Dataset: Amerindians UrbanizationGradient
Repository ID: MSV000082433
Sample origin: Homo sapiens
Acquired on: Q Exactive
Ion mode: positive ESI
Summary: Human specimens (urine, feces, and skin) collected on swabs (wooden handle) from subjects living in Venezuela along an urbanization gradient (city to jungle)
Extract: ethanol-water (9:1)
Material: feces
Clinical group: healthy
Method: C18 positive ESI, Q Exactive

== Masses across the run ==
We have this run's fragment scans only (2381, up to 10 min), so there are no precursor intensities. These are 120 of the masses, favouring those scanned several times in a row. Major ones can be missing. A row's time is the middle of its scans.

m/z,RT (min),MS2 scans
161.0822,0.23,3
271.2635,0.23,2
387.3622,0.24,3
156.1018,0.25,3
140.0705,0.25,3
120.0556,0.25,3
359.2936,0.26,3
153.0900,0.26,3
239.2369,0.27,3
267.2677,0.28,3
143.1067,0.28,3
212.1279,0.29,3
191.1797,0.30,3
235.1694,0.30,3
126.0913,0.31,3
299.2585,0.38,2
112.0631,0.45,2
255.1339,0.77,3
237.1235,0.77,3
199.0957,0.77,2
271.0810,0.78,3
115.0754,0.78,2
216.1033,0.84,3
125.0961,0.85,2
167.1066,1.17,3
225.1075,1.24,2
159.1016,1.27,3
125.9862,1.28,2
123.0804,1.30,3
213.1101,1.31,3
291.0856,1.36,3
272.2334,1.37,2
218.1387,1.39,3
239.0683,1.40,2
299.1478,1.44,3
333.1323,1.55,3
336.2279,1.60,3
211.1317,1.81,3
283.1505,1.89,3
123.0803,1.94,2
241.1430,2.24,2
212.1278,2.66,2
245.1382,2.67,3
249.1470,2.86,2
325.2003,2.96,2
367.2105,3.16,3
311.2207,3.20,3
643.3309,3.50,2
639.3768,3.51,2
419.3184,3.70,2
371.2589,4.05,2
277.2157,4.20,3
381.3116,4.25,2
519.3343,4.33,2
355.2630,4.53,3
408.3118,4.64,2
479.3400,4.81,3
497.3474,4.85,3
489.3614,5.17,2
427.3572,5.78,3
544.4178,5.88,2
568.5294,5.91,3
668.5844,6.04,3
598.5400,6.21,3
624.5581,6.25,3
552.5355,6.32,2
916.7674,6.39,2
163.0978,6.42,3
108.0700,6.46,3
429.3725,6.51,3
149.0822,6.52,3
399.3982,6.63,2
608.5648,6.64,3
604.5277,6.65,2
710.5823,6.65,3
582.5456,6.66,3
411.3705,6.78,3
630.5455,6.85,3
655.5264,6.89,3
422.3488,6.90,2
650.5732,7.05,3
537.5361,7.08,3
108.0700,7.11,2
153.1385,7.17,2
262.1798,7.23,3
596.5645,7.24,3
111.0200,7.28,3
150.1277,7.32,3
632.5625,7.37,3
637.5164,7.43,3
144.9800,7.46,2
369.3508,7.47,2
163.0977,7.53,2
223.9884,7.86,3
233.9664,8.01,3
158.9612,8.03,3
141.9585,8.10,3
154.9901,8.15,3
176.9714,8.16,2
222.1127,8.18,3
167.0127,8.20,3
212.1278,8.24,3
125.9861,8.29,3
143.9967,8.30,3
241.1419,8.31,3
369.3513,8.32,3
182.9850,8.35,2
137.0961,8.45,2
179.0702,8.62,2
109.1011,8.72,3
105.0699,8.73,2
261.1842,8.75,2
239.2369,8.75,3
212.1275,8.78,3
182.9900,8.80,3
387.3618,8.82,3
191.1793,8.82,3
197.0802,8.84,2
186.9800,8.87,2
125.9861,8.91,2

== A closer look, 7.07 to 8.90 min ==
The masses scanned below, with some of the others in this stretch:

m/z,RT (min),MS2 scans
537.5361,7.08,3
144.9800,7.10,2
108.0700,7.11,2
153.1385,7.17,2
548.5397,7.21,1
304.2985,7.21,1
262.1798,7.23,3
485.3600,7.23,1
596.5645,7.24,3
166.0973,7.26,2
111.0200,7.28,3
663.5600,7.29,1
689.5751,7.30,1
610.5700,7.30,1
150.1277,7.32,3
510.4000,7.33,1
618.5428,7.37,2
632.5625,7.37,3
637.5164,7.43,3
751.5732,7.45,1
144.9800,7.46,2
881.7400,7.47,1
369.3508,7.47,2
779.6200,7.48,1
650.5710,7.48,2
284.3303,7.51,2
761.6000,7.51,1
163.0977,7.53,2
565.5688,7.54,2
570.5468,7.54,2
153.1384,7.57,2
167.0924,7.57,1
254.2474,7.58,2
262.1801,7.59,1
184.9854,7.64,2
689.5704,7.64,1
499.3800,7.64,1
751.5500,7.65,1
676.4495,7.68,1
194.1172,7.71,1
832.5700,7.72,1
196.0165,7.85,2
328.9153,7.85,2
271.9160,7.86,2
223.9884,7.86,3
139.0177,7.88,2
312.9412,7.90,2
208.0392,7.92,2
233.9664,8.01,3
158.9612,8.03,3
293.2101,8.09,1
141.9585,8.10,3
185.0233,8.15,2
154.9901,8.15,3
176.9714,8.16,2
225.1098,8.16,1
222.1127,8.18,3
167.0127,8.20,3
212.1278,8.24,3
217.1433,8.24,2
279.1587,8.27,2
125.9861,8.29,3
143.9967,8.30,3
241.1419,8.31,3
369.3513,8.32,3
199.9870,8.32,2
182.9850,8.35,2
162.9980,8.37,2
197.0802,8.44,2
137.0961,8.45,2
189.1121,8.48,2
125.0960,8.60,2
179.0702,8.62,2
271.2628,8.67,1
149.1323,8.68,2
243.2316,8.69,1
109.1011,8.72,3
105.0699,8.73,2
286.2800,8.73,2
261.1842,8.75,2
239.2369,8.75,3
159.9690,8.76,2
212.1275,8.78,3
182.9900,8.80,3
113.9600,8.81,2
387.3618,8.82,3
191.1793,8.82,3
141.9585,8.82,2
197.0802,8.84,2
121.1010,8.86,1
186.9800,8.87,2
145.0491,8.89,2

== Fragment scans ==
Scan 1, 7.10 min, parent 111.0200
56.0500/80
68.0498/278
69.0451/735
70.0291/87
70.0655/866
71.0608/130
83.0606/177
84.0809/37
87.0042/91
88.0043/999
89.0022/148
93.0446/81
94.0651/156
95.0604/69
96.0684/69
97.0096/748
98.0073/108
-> No annotation.

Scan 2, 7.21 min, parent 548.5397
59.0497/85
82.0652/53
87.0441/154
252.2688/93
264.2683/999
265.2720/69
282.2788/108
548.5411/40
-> The fragments point to ceramide: Cer 18:1;O2/18:0, C36H71NO3, [M+H-H2O]+.
Annotated peaks: m/z 59.0497 C3H7O+; m/z 82.0652 C5H8N+; m/z 87.0441 C4H7O2+; m/z 252.2688 C17H34N+; m/z 264.2683 C18H34N+; m/z 282.2788 C18H36NO+; m/z 548.5411 C36H70NO2+ (precursor)

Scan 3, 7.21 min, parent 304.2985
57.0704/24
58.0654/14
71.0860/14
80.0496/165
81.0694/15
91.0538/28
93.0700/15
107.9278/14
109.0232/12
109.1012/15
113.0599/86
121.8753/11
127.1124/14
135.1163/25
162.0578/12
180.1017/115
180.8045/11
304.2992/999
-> [M]+ of C21H38N; probably Cetylpyridinium, CCCCCCCCCCCCCCCC[n+]1ccccc1 or a near isomer. (p = 0.73). Class: Pyridines and derivatives.
Ranked candidates for C21H38N [M]+: 0.43 Cetylpyridinium, CCCCCCCCCCCCCCCC[n+]1ccccc1; 0.57 not listed
Annotated peaks: m/z 57.0704 C4H9+; m/z 58.0654 C3H8N+; m/z 71.0860 C5H11+; m/z 80.0496 C5H6N+; m/z 81.0694 C6H9+; m/z 91.0538 C7H7+; m/z 93.0700 C7H9+; m/z 109.1012 C8H13+; m/z 304.2992 C21H38N+ (precursor)

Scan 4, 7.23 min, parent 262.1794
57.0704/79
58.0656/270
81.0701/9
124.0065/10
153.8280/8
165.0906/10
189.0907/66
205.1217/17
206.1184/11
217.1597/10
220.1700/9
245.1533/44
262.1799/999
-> Composition C16H24NO2+; not identified further. (p = 1.00).
Annotated peaks: m/z 57.0704 C4H9+; m/z 58.0656 C3H8N+; m/z 189.0907 C12H13O2+ (C4H11N lost); m/z 205.1217 C13H17O2+ (C3H7N lost); m/z 206.1184 C12H16NO2+ (C4H8 lost); m/z 245.1533 C16H21O2+ (NH3 lost); m/z 262.1799 C16H24NO2+ (precursor)

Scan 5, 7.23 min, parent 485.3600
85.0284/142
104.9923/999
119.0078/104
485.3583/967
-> Low-mass fragments fit 85.0284 C4H5O2+. Tentative formulas, best first: C26H49N2O6+ 0.09.

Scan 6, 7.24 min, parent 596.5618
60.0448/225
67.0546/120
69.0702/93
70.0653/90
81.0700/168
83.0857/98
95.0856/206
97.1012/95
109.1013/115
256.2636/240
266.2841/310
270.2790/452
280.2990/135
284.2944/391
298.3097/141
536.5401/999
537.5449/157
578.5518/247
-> Ion C37H74NO4+, likely [M+H]+ of C37H73NO4; structure open. (p = 0.95).
Annotated peaks: m/z 60.0448 C2H6NO+; m/z 67.0546 C5H7+; m/z 69.0702 C5H9+; m/z 70.0653 C4H8N+; m/z 81.0700 C6H9+; m/z 83.0857 C6H11+; m/z 95.0856 C7H11+; m/z 97.1012 C7H13+; m/z 109.1013 C8H13+; m/z 256.2636 C16H34NO+; m/z 266.2841 C18H36N+; m/z 270.2790 C17H36NO+; m/z 280.2990 C19H38N+; m/z 284.2944 C18H38NO+; m/z 298.3097 C19H40NO+; m/z 536.5401 C35H70NO2+ (C2H4O2 lost); m/z 578.5518 C37H72NO3+ (H2O lost)

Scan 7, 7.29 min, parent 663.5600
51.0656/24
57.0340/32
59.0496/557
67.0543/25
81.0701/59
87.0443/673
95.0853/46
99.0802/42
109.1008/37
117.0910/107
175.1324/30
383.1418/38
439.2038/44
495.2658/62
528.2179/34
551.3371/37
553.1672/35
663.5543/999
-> Low-mass fragments fit 109.1008 C8H13+, 95.0853 C7H11+, 87.0443 C4H7O2+, 81.0701 C6H9+, 59.0496 C3H7O+. Tentative formulas, best first: C38H79O6S+ 0.08.

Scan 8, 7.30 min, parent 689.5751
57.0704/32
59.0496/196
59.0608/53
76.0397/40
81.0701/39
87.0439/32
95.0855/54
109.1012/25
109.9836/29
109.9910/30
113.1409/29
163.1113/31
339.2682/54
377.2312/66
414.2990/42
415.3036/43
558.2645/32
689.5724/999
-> Low-mass fragments fit 109.1012 C8H13+, 95.0855 C7H11+, 87.0439 C4H7O2+, 81.0701 C6H9+, 76.0397 C2H6NO2+, 59.0608 C2H7N2+, 59.0496 C3H7O+, 57.0704 C4H9+.

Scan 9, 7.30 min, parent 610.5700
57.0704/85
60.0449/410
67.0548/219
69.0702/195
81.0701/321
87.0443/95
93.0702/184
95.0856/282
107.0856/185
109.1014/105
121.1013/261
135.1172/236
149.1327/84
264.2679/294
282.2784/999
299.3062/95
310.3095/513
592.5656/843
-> Low-mass fragments fit 149.1327 C11H17+, 109.1014 C8H13+, 107.0856 C8H11+, 95.0856 C7H11+, 93.0702 C7H9+, 87.0443 C4H7O2+, 81.0701 C6H9+, 69.0702 C5H9+, 67.0548 C5H7+, 60.0449 C2H6NO+, 57.0704 C4H9+.

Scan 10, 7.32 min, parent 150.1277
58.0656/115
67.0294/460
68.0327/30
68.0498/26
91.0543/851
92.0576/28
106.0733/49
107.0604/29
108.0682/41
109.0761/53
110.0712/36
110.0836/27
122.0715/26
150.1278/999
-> Composition C10H16N+; not identified further. (p = 1.00). Class: Benzene and substituted derivatives.
Annotated peaks: m/z 58.0656 C3H8N+ (C7H8 lost); m/z 91.0543 C7H7+ (C3H9N lost); m/z 150.1278 C10H16N+ (precursor)

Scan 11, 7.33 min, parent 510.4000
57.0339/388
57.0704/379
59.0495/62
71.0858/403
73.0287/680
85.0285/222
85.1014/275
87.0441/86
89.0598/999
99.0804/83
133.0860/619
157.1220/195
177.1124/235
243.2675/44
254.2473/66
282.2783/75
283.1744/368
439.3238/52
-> Ion C26H56NO8+, likely [M+NH4]+ of C26H52O8; structure open. (p = 0.91).
Annotated peaks: m/z 57.0339 C3H5O+; m/z 57.0704 C4H9+; m/z 59.0495 C3H7O+; m/z 71.0858 C5H11+; m/z 73.0287 C3H5O2+; m/z 85.0285 C4H5O2+; m/z 85.1014 C6H13+; m/z 87.0441 C4H7O2+; m/z 89.0598 C4H9O2+; m/z 99.0804 C6H11O+; m/z 157.1220 C9H17O2+; m/z 177.1124 C8H17O4+; m/z 243.2675 C16H35O+; m/z 254.2473 C16H32NO+; m/z 283.1744 C12H27O7+

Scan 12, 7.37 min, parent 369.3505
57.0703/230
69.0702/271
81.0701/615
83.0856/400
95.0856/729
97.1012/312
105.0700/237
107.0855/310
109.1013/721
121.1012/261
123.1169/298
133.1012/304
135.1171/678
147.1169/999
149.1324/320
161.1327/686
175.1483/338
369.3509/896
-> Composition C27H45+; not identified further. (p = 1.00). Class: Steroids and steroid derivatives.
Annotated peaks: m/z 57.0703 C4H9+; m/z 69.0702 C5H9+; m/z 81.0701 C6H9+; m/z 83.0856 C6H11+; m/z 95.0856 C7H11+; m/z 97.1012 C7H13+; m/z 105.0700 C8H9+; m/z 107.0855 C8H11+; m/z 109.1013 C8H13+; m/z 123.1169 C9H15+; m/z 147.1169 C11H15+; m/z 149.1324 C11H17+; m/z 161.1327 C12H17+; m/z 175.1483 C13H19+; m/z 369.3509 C27H45+ (precursor)

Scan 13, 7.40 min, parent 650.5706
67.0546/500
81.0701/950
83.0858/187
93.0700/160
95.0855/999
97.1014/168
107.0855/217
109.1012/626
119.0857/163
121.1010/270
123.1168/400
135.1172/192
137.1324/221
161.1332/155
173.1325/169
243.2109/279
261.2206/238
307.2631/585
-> Tentative composition C40H76NO5+. Another ion of the same compound would help confirm this. (p = 0.68).
Annotated peaks: m/z 67.0546 C5H7+; m/z 81.0701 C6H9+; m/z 83.0858 C6H11+; m/z 93.0700 C7H9+; m/z 95.0855 C7H11+; m/z 97.1014 C7H13+; m/z 107.0855 C8H11+; m/z 109.1012 C8H13+; m/z 119.0857 C9H11+; m/z 123.1168 C9H15+; m/z 137.1324 C10H17+; m/z 161.1332 C12H17+; m/z 173.1325 C13H17+; m/z 243.2109 C18H27+; m/z 261.2206 C18H29O+; m/z 307.2631 C20H35O2+

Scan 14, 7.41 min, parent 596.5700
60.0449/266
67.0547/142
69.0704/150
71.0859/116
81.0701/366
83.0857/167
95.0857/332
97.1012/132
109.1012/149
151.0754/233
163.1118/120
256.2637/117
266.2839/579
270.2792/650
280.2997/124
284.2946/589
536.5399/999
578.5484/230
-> Low-mass fragments fit 109.1012 C8H13+, 97.1012 C7H13+, 95.0857 C7H11+, 83.0857 C6H11+, 81.0701 C6H9+, 71.0859 C5H11+, 69.0704 C5H9+, 67.0547 C5H7+, 60.0449 C2H6NO+.

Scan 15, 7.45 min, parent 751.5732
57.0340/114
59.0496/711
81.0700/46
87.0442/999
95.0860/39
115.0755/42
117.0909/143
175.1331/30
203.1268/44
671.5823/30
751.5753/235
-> Low-mass fragments fit 87.0442 C4H7O2+, 59.0496 C3H7O+, 57.0340 C3H5O+. Tentative formulas, best first: C44H79O9+ 0.49.

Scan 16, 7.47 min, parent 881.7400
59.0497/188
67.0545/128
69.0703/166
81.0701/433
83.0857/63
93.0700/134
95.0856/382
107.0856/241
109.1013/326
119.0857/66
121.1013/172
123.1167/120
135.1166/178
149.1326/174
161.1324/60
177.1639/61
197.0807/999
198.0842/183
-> Low-mass fragments fit 161.1324 C12H17+, 149.1326 C11H17+, 123.1167 C9H15+, 119.0857 C9H11+, 109.1013 C8H13+, 107.0856 C8H11+, 95.0856 C7H11+, 93.0700 C7H9+, 83.0857 C6H11+, 81.0701 C6H9+, 69.0703 C5H9+, 67.0545 C5H7+, 59.0497 C3H7O+.

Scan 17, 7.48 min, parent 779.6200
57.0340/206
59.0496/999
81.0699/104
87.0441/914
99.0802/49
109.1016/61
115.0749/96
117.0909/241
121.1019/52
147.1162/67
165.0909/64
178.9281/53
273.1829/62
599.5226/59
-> Low-mass fragments fit 147.1162 C11H15+, 109.1016 C8H13+, 87.0441 C4H7O2+, 81.0699 C6H9+, 59.0496 C3H7O+, 57.0340 C3H5O+.

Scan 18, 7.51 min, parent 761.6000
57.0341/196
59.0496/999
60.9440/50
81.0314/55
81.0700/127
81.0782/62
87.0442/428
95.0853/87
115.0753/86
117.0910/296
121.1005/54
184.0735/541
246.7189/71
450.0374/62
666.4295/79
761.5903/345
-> Low-mass fragments fit 95.0853 C7H11+, 87.0442 C4H7O2+, 81.0700 C6H9+, 59.0496 C3H7O+, 57.0341 C3H5O+.

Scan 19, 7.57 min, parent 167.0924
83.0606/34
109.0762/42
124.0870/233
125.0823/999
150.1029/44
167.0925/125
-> Ion C7H11N4O+, likely [M+H]+ of C7H10N4O; structure open. (p = 0.95). Class: Organonitrogen compounds.
Ranked candidates for C7H10N4O [M+H]+: 0.06 CC(=O)Nc1nc(C)nc(C)n1 (in silico); 0.05 CC(=O)Nc1nnc(C)c(C)n1 (in silico); 0.04 N-[6-(methylamino)pyrimidin-4-yl]acetamide, CNc1cc(NC(C)=O)ncn1; 0.85 not listed
Annotated peaks: m/z 109.0762 C6H9N2+ (CH2N2O lost); m/z 124.0870 C6H10N3+ (HNCO lost); m/z 125.0823 C5H9N4+ (C2H2O lost); m/z 167.0925 C7H11N4O+ (precursor)

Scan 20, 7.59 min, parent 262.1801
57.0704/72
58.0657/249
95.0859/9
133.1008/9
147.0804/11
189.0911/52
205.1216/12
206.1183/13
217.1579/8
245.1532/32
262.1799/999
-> Composition C16H24NO2+; not identified further. (p = 1.00).
Annotated peaks: m/z 57.0704 C4H9+; m/z 58.0657 C3H8N+; m/z 147.0804 C10H11O+; m/z 189.0911 C12H13O2+ (C4H11N lost); m/z 205.1216 C13H17O2+ (C3H7N lost); m/z 206.1183 C12H16NO2+ (C4H8 lost); m/z 245.1532 C16H21O2+ (NH3 lost); m/z 262.1799 C16H24NO2+ (precursor)

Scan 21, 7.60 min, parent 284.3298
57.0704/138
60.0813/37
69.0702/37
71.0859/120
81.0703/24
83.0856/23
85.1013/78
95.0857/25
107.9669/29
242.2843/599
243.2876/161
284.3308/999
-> Composition C19H42N+; not identified further. (p = 1.00). Class: Organonitrogen compounds.
Annotated peaks: m/z 57.0704 C4H9+; m/z 60.0813 C3H10N+; m/z 69.0702 C5H9+; m/z 71.0859 C5H11+; m/z 85.1013 C6H13+; m/z 242.2843 C16H36N+ (C3H6 lost); m/z 284.3308 C19H42N+ (precursor)

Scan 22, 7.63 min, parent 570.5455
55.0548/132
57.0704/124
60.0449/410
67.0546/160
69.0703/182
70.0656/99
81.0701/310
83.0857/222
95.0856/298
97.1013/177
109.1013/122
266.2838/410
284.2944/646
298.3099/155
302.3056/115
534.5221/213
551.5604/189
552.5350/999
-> Ion C35H72NO4+, likely [M+H]+ of C35H71NO4; structure open. (p = 0.99). Class: Sphingolipids.
Annotated peaks: m/z 55.0548 C4H7+; m/z 57.0704 C4H9+; m/z 60.0449 C2H6NO+; m/z 67.0546 C5H7+; m/z 69.0703 C5H9+; m/z 70.0656 C4H8N+; m/z 81.0701 C6H9+; m/z 83.0857 C6H11+; m/z 95.0856 C7H11+; m/z 97.1013 C7H13+; m/z 109.1013 C8H13+; m/z 266.2838 C18H36N+; m/z 284.2944 C18H38NO+; m/z 298.3099 C19H40NO+; m/z 302.3056 C18H40NO2+; m/z 534.5221 C35H68NO2+ (2 H2O lost); m/z 552.5350 C35H70NO3+ (H2O lost)

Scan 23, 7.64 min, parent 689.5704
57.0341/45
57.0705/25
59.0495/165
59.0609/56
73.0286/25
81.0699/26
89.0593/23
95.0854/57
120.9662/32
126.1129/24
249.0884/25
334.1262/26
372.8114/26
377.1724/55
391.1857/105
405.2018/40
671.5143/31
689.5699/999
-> Tentative composition C41H78NaO6+. This scan alone may not settle the call.

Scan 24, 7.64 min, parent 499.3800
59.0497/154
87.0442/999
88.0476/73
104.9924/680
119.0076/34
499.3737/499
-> Low-mass fragments fit 87.0442 C4H7O2+, 59.0497 C3H7O+.

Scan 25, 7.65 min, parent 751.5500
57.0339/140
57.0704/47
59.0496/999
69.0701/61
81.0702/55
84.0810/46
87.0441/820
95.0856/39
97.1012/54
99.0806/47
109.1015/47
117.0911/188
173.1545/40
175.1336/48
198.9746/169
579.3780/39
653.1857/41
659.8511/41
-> Low-mass fragments fit 97.1012 C7H13+, 87.0441 C4H7O2+, 81.0702 C6H9+, 69.0701 C5H9+, 59.0496 C3H7O+, 57.0339 C3H5O+.

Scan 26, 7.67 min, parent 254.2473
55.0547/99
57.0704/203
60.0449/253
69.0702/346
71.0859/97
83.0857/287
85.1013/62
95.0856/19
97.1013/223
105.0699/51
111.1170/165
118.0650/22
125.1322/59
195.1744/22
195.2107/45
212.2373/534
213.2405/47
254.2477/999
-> Ion C16H32NO+, likely [M+H]+ of C16H31NO; structure open. (p = 0.81).
Annotated peaks: m/z 55.0547 C4H7+; m/z 57.0704 C4H9+; m/z 60.0449 C2H6NO+; m/z 69.0702 C5H9+; m/z 71.0859 C5H11+; m/z 83.0857 C6H11+; m/z 85.1013 C6H13+; m/z 97.1013 C7H13+; m/z 105.0699 C8H9+; m/z 111.1170 C8H15+; m/z 125.1322 C9H17+; m/z 195.1744 C13H23O+ (C3H9N lost); m/z 195.2107 C14H27+ (C2H5NO lost); m/z 212.2373 C14H30N+ (C2H2O lost); m/z 254.2477 C16H32NO+ (precursor)

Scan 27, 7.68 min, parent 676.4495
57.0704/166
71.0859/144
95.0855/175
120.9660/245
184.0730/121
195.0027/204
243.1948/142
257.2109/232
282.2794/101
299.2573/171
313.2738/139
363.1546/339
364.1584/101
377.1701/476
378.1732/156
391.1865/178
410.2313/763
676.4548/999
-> Low-mass fragments fit 95.0855 C7H11+, 71.0859 C5H11+, 57.0704 C4H9+.

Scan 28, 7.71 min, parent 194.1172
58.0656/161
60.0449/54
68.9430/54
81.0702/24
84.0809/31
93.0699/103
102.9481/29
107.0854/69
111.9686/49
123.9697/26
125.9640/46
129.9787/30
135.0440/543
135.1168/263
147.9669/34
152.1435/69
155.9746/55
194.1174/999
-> Composition C11H16NO2+; not identified further. (p = 1.00).
Annotated peaks: m/z 58.0656 C3H8N+; m/z 60.0449 C2H6NO+; m/z 81.0702 C6H9+; m/z 84.0809 C5H10N+; m/z 93.0699 C7H9+; m/z 107.0854 C8H11+ (C3H5NO2 lost); m/z 135.0440 C8H7O2+ (C3H9N lost); m/z 194.1174 C11H16NO2+ (precursor)

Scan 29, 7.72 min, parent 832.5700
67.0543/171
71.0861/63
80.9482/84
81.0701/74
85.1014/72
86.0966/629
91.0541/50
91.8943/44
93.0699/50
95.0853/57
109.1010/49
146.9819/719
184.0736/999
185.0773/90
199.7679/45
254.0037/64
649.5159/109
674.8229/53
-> Low-mass fragments fit 95.0853 C7H11+, 93.0699 C7H9+, 91.0541 C7H7+, 86.0966 C5H12N+, 85.1014 C6H13+, 81.0701 C6H9+, 71.0861 C5H11+, 67.0543 C5H7+.

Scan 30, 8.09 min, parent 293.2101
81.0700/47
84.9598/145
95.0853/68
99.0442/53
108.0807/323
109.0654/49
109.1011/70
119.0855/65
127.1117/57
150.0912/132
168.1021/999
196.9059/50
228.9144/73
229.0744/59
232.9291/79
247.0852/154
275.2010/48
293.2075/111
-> Low-mass fragments fit 119.0855 C9H11+, 109.1011 C8H13+, 95.0853 C7H11+.

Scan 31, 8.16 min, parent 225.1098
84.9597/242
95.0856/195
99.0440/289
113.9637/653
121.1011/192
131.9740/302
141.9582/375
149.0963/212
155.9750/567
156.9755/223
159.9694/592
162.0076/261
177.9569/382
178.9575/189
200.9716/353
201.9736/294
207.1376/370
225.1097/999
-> Tentative composition C10H18NaO4+. Another ion of the same compound would help confirm this. Much of the strong signal is not assigned to this ion.

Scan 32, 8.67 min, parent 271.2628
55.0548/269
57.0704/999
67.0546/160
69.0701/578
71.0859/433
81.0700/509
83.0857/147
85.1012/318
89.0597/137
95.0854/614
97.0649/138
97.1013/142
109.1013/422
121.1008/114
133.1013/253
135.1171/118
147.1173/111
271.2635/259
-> Ion C17H35O2+, likely [M+H]+ of C17H34O2; structure open. (p = 0.93). Class: Fatty Acyls.
Annotated peaks: m/z 55.0548 C4H7+; m/z 57.0704 C4H9+; m/z 67.0546 C5H7+; m/z 69.0701 C5H9+; m/z 71.0859 C5H11+; m/z 81.0700 C6H9+; m/z 83.0857 C6H11+; m/z 85.1012 C6H13+; m/z 95.0854 C7H11+; m/z 97.0649 C6H9O+; m/z 97.1013 C7H13+; m/z 109.1013 C8H13+; m/z 271.2635 C17H35O2+ (precursor)

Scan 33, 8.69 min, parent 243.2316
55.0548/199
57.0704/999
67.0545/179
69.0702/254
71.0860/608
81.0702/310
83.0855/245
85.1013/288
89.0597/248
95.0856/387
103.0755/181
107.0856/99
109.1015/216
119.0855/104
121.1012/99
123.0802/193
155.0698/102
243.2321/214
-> Level 3: C15H30O2 | [M+H]+ | Pentadecanoic acid or isomer | CCCCCCCCCCCCCCC(=O)O Shorthand FA 15:0. Chain isomers are possible. Compound class: Lipids and lipid-like molecules > Fatty Acyls.
Annotated peaks: m/z 55.0548 C4H7+; m/z 57.0704 C4H9+; m/z 67.0545 C5H7+; m/z 69.0702 C5H9+; m/z 71.0860 C5H11+; m/z 81.0702 C6H9+; m/z 83.0855 C6H11+; m/z 85.1013 C6H13+; m/z 95.0856 C7H11+; m/z 103.0755 C5H11O2+; m/z 243.2321 C15H31O2+ (precursor)

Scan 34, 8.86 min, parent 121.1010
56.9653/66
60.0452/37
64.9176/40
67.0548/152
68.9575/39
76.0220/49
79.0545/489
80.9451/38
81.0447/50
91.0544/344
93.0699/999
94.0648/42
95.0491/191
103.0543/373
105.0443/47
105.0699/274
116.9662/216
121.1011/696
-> Composition C9H13+; not identified further. (p = 1.00).
Ranked candidates for C9H14O [M+H-H2O]+: 0.06 2-methylocta-3,5,7-trien-2-ol, C=CC=CC=CC(C)(C)O; 0.06 nona-3,5,7-trien-2-ol, CC=CC=CC=CC(C)O; 0.04 2,6-dimethylhept-5-en-3-yn-2-ol, CC(C)=CC#CC(C)(C)O; 0.84 not listed
Annotated peaks: m/z 67.0548 C5H7+ (C4H6 lost); m/z 79.0545 C6H7+ (C3H6 lost); m/z 91.0544 C7H7+ (C2H6 lost); m/z 93.0699 C7H9+ (C2H4 lost); m/z 105.0699 C8H9+ (CH4 lost)

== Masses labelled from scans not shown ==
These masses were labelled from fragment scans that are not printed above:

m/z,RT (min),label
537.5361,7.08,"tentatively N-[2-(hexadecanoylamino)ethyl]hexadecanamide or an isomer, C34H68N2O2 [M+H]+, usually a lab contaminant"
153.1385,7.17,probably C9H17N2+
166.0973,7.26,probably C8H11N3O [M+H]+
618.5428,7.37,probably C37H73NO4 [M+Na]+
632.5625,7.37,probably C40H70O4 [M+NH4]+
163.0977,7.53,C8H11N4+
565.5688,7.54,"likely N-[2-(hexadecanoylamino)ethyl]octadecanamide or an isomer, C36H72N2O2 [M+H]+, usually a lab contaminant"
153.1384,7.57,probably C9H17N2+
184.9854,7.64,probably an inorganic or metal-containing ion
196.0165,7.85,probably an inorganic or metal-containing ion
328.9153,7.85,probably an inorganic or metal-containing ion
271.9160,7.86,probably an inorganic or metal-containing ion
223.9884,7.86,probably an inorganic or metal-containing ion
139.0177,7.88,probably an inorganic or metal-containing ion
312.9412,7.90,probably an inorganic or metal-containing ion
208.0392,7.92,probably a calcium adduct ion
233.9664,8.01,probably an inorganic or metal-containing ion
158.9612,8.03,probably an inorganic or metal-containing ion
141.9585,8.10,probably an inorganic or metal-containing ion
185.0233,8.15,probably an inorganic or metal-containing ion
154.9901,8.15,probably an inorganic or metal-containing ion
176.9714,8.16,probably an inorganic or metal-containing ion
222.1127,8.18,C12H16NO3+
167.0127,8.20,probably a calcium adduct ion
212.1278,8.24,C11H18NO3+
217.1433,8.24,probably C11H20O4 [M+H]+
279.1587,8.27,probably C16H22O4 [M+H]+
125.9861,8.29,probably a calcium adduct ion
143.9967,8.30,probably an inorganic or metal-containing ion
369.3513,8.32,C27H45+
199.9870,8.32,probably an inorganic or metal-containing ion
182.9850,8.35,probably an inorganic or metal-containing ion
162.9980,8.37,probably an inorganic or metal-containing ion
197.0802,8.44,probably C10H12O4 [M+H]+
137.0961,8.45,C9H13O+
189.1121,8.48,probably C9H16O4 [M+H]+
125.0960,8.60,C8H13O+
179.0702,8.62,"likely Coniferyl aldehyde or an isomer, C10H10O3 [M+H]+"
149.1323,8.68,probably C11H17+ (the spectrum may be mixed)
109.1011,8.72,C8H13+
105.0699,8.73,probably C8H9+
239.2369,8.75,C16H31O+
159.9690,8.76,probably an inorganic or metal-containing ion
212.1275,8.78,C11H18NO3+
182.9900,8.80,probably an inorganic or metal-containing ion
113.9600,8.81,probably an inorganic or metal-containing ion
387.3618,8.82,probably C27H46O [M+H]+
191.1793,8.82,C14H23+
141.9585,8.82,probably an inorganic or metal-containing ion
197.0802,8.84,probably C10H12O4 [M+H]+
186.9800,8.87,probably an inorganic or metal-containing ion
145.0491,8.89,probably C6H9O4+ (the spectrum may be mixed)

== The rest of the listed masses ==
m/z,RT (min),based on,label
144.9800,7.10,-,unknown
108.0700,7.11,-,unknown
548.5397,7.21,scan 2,"Cer 18:1;O2/18:0, C36H71NO3 [M+H-H2O]+"
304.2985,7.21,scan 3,"likely Cetylpyridinium or an isomer, C21H38N [M]+, usually a lab contaminant"
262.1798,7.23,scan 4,C16H24NO2+
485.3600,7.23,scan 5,unknown
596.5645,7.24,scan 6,probably C37H73NO4 [M+H]+
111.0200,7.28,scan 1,unknown
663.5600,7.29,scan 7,unknown
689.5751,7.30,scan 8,unknown
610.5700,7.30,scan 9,unknown
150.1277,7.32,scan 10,C10H16N+
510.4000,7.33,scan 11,probably C26H52O8 [M+NH4]+
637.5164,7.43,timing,probably [M+Na]+ of the molecule that gives 632.5625 (C40H70O4)
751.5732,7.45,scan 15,unknown
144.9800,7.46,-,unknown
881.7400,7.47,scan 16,unknown
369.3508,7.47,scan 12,C27H45+
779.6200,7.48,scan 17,unknown
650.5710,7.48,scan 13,tentatively C40H76NO5+
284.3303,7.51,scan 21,C19H42N+
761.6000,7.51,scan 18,unknown
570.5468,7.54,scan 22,probably C35H71NO4 [M+H]+
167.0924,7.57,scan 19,probably C7H10N4O [M+H]+
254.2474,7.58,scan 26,probably C16H31NO [M+H]+
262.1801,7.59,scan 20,C16H24NO2+
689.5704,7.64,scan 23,tentatively C41H78NaO6+
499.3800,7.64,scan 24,unknown
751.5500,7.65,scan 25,unknown
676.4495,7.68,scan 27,unknown
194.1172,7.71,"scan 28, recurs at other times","C11H16NO2+ (perhaps background, or a peak's tail)"
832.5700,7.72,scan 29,unknown
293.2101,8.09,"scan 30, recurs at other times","unknown (perhaps background, or a peak's tail)"
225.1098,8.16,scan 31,tentatively C10H18NaO4+ (the spectrum may be mixed)
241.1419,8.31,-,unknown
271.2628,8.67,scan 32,probably C17H34O2 [M+H]+
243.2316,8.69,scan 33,"tentatively Pentadecanoic acid or an isomer, C15H30O2 [M+H]+"
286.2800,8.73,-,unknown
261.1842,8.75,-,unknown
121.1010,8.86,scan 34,C9H13+

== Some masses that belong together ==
- At 7.37 min, 2 masses probably come from one molecule, C40H70O4: 632.5625 [M+NH4]+ and 637.5164 [M+Na]+.